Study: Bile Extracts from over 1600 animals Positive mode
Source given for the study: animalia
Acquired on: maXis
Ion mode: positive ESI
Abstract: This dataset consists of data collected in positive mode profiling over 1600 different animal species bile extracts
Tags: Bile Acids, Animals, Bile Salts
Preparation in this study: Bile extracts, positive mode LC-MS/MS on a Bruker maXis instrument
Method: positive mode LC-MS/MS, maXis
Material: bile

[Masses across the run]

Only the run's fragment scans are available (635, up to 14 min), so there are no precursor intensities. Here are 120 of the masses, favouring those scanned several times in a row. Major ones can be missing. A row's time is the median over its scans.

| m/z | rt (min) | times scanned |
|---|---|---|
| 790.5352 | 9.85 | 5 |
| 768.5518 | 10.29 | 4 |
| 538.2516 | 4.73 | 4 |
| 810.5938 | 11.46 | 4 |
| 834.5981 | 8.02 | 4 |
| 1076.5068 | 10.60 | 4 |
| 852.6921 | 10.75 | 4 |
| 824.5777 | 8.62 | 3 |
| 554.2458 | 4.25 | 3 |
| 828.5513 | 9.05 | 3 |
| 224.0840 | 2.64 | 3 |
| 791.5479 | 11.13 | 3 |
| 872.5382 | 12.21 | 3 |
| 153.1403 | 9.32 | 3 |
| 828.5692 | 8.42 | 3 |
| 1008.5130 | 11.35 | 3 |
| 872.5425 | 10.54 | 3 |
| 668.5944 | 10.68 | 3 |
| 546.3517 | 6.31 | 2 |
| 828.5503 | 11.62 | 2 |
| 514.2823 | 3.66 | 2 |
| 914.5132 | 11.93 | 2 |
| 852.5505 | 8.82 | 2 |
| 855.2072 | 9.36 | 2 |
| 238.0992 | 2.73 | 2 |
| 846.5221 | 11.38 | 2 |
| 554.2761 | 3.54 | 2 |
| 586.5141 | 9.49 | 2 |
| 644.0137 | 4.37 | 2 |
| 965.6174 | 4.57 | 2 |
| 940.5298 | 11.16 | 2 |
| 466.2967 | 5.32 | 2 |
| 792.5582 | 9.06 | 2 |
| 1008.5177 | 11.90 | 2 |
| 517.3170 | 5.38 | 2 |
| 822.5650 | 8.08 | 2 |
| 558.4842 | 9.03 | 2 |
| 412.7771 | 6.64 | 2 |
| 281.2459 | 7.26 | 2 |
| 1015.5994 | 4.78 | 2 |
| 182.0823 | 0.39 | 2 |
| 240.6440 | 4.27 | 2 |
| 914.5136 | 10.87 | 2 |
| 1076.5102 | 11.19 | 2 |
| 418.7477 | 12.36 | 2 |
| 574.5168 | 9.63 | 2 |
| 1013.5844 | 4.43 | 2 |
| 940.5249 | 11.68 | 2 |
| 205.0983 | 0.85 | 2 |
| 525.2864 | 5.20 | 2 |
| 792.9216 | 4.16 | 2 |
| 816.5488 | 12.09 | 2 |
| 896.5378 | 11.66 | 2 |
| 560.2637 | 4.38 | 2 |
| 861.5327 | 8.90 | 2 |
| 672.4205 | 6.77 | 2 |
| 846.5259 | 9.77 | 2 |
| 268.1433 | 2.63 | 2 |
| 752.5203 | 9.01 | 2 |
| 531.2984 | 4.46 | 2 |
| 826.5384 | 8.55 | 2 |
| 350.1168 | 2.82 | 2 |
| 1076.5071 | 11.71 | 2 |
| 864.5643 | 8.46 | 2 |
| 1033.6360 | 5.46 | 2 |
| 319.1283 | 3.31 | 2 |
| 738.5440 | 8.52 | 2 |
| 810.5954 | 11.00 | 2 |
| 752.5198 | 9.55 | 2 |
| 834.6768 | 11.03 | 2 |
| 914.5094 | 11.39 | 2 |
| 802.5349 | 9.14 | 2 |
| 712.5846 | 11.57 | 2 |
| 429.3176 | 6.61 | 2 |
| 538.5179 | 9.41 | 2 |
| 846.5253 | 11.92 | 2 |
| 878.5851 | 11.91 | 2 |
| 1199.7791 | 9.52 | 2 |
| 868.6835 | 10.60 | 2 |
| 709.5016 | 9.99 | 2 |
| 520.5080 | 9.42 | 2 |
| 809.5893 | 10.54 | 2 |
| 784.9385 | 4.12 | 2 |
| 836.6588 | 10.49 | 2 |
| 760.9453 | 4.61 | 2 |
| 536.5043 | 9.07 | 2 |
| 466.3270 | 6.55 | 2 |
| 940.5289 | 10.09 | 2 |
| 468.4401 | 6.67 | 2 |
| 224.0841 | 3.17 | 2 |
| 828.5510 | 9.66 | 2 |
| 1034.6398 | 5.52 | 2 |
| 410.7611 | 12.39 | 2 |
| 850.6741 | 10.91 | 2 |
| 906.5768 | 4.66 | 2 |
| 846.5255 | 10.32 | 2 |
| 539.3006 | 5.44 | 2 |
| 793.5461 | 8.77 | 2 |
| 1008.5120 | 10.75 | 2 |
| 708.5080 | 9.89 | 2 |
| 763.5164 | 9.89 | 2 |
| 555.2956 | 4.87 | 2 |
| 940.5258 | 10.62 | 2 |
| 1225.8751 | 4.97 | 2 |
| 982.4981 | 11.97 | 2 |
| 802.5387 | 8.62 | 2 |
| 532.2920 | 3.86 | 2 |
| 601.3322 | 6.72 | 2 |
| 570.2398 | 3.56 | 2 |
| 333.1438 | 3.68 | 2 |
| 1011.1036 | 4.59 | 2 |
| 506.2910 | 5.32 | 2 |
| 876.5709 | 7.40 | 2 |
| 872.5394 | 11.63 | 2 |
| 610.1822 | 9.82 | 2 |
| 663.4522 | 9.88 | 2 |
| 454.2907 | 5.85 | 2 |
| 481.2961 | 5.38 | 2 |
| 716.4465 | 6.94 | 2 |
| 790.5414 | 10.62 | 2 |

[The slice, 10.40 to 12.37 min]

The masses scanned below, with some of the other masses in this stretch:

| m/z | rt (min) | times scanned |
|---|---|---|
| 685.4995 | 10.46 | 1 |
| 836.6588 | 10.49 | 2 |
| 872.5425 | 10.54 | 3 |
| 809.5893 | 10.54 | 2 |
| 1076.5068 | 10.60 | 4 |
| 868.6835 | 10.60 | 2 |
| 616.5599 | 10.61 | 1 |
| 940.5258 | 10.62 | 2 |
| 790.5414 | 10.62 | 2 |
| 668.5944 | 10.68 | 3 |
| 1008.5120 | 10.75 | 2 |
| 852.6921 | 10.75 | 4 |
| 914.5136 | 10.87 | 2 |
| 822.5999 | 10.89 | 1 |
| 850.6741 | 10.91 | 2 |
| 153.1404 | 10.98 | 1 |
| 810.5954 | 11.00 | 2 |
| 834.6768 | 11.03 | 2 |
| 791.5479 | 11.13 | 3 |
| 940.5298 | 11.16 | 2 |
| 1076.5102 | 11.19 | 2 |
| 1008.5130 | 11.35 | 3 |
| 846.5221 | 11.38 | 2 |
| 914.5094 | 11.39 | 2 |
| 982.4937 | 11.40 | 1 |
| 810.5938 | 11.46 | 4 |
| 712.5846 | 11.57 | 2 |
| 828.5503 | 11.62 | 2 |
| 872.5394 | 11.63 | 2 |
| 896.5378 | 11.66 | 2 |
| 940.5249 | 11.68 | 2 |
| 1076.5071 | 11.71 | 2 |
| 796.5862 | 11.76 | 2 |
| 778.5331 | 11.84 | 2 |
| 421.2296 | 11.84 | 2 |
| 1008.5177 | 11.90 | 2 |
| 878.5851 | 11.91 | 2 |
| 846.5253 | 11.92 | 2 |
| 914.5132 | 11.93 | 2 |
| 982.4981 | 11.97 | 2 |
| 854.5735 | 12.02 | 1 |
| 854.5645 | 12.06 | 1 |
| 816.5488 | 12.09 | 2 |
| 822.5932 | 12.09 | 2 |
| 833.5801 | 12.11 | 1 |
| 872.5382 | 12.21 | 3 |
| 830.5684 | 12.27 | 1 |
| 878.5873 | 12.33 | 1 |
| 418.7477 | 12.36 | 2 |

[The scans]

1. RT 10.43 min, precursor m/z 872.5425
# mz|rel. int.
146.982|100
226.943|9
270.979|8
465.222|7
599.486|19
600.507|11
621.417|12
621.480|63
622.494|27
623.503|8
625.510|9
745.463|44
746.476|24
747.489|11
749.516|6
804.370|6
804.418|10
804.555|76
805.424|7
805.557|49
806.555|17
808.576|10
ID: Tentative composition C47H80NNaO10P+. Another ion of the same compound would help confirm this.
Fragment ions:
- 146.982 C2H5NaO4P+

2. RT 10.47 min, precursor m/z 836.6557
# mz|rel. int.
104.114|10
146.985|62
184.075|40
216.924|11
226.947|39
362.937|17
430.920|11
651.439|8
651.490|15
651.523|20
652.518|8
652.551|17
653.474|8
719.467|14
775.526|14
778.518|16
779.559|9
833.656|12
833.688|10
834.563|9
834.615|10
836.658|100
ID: Tentative composition C49H91NO7P+. This scan alone may not settle the call.

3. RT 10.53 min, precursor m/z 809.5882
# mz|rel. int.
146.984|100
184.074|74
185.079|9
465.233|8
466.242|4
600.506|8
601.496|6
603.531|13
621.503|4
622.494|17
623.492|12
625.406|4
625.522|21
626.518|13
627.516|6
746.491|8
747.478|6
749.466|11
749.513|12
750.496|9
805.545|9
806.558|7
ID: A weak lead: PC 38:5, C46H82NO8P, [M+H]+. The selected precursor is its M+1 isotope peak.

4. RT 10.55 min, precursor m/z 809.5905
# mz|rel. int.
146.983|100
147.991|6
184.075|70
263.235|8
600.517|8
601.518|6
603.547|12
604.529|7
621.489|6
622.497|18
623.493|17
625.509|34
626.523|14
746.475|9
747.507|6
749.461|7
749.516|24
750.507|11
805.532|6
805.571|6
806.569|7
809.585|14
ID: A weak lead: PC 38:5, C46H82NO8P, [M+H]+. The selected precursor is its M+1 isotope peak.

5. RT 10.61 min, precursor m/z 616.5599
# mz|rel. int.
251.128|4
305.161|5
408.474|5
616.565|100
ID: Tentative composition C40H74NO3+. This scan alone may not settle the call.

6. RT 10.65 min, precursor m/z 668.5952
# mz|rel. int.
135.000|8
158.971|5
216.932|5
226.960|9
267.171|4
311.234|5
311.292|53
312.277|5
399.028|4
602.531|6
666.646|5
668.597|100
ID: Tentative composition C44H78NO3+. This scan alone may not settle the call.

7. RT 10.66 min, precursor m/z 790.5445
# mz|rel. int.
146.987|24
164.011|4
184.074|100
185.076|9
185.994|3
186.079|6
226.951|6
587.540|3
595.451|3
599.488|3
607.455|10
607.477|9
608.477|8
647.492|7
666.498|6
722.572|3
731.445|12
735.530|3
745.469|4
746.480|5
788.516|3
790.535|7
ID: Tentative composition C45H77NO8P+.
Fragment ions:
- 164.011 C4H7NO4P+
- 746.480 C42H69NO8P+
- 790.535 C45H77NO8P+ (precursor)

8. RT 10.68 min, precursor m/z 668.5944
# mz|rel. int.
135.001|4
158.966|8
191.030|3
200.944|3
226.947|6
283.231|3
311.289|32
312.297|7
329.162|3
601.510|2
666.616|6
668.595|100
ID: Tentative composition C44H78NO3+. This scan alone may not settle the call.

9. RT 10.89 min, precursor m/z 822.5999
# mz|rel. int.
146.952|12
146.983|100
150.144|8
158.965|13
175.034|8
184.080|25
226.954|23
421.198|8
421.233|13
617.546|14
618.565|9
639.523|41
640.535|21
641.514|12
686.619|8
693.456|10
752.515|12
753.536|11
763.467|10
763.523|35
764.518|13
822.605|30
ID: Tentative composition C47H85NO8P+.
Fragment ions:
- 146.983 C4H4O4P+
- 693.456 C39H66O8P+
- 763.523 C44H76O8P+
- 764.518 C43H75NO8P+
- 822.605 C47H85NO8P+ (precursor)

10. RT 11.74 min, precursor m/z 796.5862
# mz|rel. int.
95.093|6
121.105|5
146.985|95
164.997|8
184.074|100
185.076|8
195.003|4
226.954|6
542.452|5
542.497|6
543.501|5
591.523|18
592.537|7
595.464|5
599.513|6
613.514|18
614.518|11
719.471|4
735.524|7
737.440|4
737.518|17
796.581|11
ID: C45H83NO8P+; most likely C45H82NO8P as [M+H]+. No structure assigned.
Fragment ions:
- 146.985 C4H4O4P+
- 164.997 C4H6O5P+
- 542.497 C36H64NO2+
- 543.501 C33H67O5+
- 614.518 C39H68NO4+
- 737.518 C42H74O8P+
- 796.581 C45H83NO8P+ (precursor)

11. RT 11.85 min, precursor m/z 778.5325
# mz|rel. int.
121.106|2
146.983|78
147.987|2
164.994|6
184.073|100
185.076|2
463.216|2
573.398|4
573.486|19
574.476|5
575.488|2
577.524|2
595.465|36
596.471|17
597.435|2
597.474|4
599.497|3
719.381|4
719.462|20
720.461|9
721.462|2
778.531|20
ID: Tentative composition C42H78NNaO8P+.
Fragment ions:
- 146.983 C2H5NaO4P+
- 719.462 C39H69NaO8P+
- 720.461 C38H68NNaO8P+
- 778.531 C42H78NNaO8P+ (precursor)

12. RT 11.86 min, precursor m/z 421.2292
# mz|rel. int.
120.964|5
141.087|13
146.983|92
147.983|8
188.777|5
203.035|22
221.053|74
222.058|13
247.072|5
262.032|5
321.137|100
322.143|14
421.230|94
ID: C18H39NaO7P+; most likely C18H39O7P as [M+Na]+. No structure assigned.

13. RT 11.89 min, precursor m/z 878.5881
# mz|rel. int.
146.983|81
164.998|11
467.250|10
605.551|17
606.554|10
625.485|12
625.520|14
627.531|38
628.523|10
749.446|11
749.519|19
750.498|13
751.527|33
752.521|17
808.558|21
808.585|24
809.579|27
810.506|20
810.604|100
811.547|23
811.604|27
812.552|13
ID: Tentative composition C47H86NNaO10P+. Another ion of the same compound would help confirm this.
Fragment ions:
- 749.446 C39H67NaO10P+

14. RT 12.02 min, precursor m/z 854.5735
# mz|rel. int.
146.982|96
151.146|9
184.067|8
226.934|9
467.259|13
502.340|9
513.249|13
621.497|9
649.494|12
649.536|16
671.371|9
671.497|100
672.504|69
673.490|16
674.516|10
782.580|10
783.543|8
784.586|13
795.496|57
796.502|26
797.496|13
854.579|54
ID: C48H82NNaO8P+; most likely C48H82NO8P as [M+Na]+. No structure assigned. This scan alone may not settle the call.
Fragment ions:
- 146.982 C2H5NaO4P+
- 671.371 C36H57NaO8P+
- 795.496 C45H73NaO8P+
- 854.579 C48H82NNaO8P+ (precursor)

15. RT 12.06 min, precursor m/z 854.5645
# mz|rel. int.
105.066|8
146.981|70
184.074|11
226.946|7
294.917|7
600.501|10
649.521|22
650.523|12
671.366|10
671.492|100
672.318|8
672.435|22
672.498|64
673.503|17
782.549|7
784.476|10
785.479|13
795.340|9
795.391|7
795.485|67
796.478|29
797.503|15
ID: Tentative composition C48H82NNaO8P+. Another ion of the same compound would help confirm this.

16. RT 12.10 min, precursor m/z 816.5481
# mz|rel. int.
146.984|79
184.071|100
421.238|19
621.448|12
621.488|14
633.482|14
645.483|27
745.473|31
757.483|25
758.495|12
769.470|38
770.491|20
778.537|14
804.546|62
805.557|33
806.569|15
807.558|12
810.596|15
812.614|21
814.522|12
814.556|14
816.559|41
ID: Tentative composition C45H80NNaO8P+. Another ion of the same compound would help confirm this.
Fragment ions:
- 757.483 C42H71NaO8P+

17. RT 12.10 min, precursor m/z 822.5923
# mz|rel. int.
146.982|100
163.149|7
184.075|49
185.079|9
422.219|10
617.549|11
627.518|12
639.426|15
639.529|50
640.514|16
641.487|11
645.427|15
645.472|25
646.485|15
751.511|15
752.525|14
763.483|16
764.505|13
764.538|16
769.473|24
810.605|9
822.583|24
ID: Tentative composition C47H85NO8P+. This scan alone may not settle the call.
Fragment ions:
- 163.149 C12H19+
- 646.485 C35H69NO7P+
- 752.525 C42H75NO8P+

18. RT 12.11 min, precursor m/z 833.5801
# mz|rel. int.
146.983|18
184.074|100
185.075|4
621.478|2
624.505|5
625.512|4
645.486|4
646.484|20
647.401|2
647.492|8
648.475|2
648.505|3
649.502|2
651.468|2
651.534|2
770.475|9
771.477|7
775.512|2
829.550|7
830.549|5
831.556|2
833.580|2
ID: A weak lead: PC 40:7, C48H82NO8P, [M+H]+. The selected precursor is its M+1 isotope peak.

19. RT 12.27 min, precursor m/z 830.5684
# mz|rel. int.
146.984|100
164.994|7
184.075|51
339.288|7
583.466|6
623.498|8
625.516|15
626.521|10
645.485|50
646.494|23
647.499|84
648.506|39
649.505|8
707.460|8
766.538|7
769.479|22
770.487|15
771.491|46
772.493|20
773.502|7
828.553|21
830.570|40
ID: Probably PC 38:5, C46H82NO8P, as [M+Na]+. This scan alone may not settle the call.
Fragment ions:
- 146.984 C4H4O4P+
- 771.491 C43H73NaO8P+
- 830.570 C46H82NNaO8P+ (precursor)

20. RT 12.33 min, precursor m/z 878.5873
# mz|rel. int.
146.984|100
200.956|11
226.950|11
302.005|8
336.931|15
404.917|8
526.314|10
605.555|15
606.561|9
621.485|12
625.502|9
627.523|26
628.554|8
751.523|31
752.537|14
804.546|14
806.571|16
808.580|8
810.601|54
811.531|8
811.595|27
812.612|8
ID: Tentative composition C47H86NNaO10P+. Another ion of the same compound would help confirm this.
Fragment ions:
- 200.956 C4H3NaO6P+
- 804.546 C44H80NNaO8P+

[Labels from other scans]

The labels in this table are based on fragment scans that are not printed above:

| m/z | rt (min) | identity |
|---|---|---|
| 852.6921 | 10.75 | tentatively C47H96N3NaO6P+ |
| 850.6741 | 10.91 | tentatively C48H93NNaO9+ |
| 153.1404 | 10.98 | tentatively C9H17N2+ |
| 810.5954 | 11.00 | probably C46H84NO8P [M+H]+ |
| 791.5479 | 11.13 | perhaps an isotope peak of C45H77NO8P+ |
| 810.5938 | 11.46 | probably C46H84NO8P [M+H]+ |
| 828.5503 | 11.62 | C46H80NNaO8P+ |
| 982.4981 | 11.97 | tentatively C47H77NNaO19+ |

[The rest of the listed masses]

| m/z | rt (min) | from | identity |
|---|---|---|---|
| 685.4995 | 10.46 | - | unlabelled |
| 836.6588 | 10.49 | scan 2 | tentatively C49H91NO7P+ |
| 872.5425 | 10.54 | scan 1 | tentatively C47H80NNaO10P+ |
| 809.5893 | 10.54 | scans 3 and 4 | perhaps an isotope peak of C46H83NO8P+ |
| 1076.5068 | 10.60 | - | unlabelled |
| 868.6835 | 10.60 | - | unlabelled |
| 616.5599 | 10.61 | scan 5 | tentatively C40H74NO3+ |
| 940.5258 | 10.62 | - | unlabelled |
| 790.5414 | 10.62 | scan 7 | tentatively C45H77NO8P+ |
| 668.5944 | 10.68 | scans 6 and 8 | tentatively C44H78NO3+ |
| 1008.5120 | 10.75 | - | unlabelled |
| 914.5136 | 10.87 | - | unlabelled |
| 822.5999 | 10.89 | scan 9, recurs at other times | tentatively C47H85NO8P+ (perhaps background, or a peak's tail) |
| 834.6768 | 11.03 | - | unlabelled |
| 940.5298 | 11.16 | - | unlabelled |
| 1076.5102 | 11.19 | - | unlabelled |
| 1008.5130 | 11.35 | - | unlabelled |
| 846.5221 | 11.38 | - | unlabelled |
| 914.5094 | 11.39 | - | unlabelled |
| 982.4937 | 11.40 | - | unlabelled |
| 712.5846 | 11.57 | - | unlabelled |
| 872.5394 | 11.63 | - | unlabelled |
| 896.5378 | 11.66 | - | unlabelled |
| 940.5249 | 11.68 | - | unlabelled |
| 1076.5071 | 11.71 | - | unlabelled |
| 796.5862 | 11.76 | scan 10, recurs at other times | probably C45H82NO8P [M+H]+ (perhaps background, or a peak's tail) |
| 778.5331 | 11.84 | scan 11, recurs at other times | tentatively C42H78NNaO8P+ (perhaps background, or a peak's tail) |
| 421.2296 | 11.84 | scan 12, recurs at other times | probably C18H39O7P [M+Na]+ (perhaps background, or a peak's tail) |
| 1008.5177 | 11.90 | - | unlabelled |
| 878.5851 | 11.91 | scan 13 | tentatively C47H86NNaO10P+ |
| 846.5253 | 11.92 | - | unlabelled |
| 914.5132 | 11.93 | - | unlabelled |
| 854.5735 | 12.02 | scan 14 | probably C48H82NO8P [M+Na]+ |
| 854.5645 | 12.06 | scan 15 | tentatively C48H82NNaO8P+ |
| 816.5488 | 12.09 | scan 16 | tentatively C45H80NNaO8P+ |
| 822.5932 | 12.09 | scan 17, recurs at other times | tentatively C47H85NO8P+ (perhaps background, or a peak's tail) |
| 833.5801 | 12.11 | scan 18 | perhaps an isotope peak of C48H83NO8P+ |
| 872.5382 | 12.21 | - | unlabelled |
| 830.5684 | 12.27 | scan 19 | likely PC 38:5, C46H82NO8P [M+Na]+ |
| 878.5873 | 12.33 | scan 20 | tentatively C47H86NNaO10P+ |
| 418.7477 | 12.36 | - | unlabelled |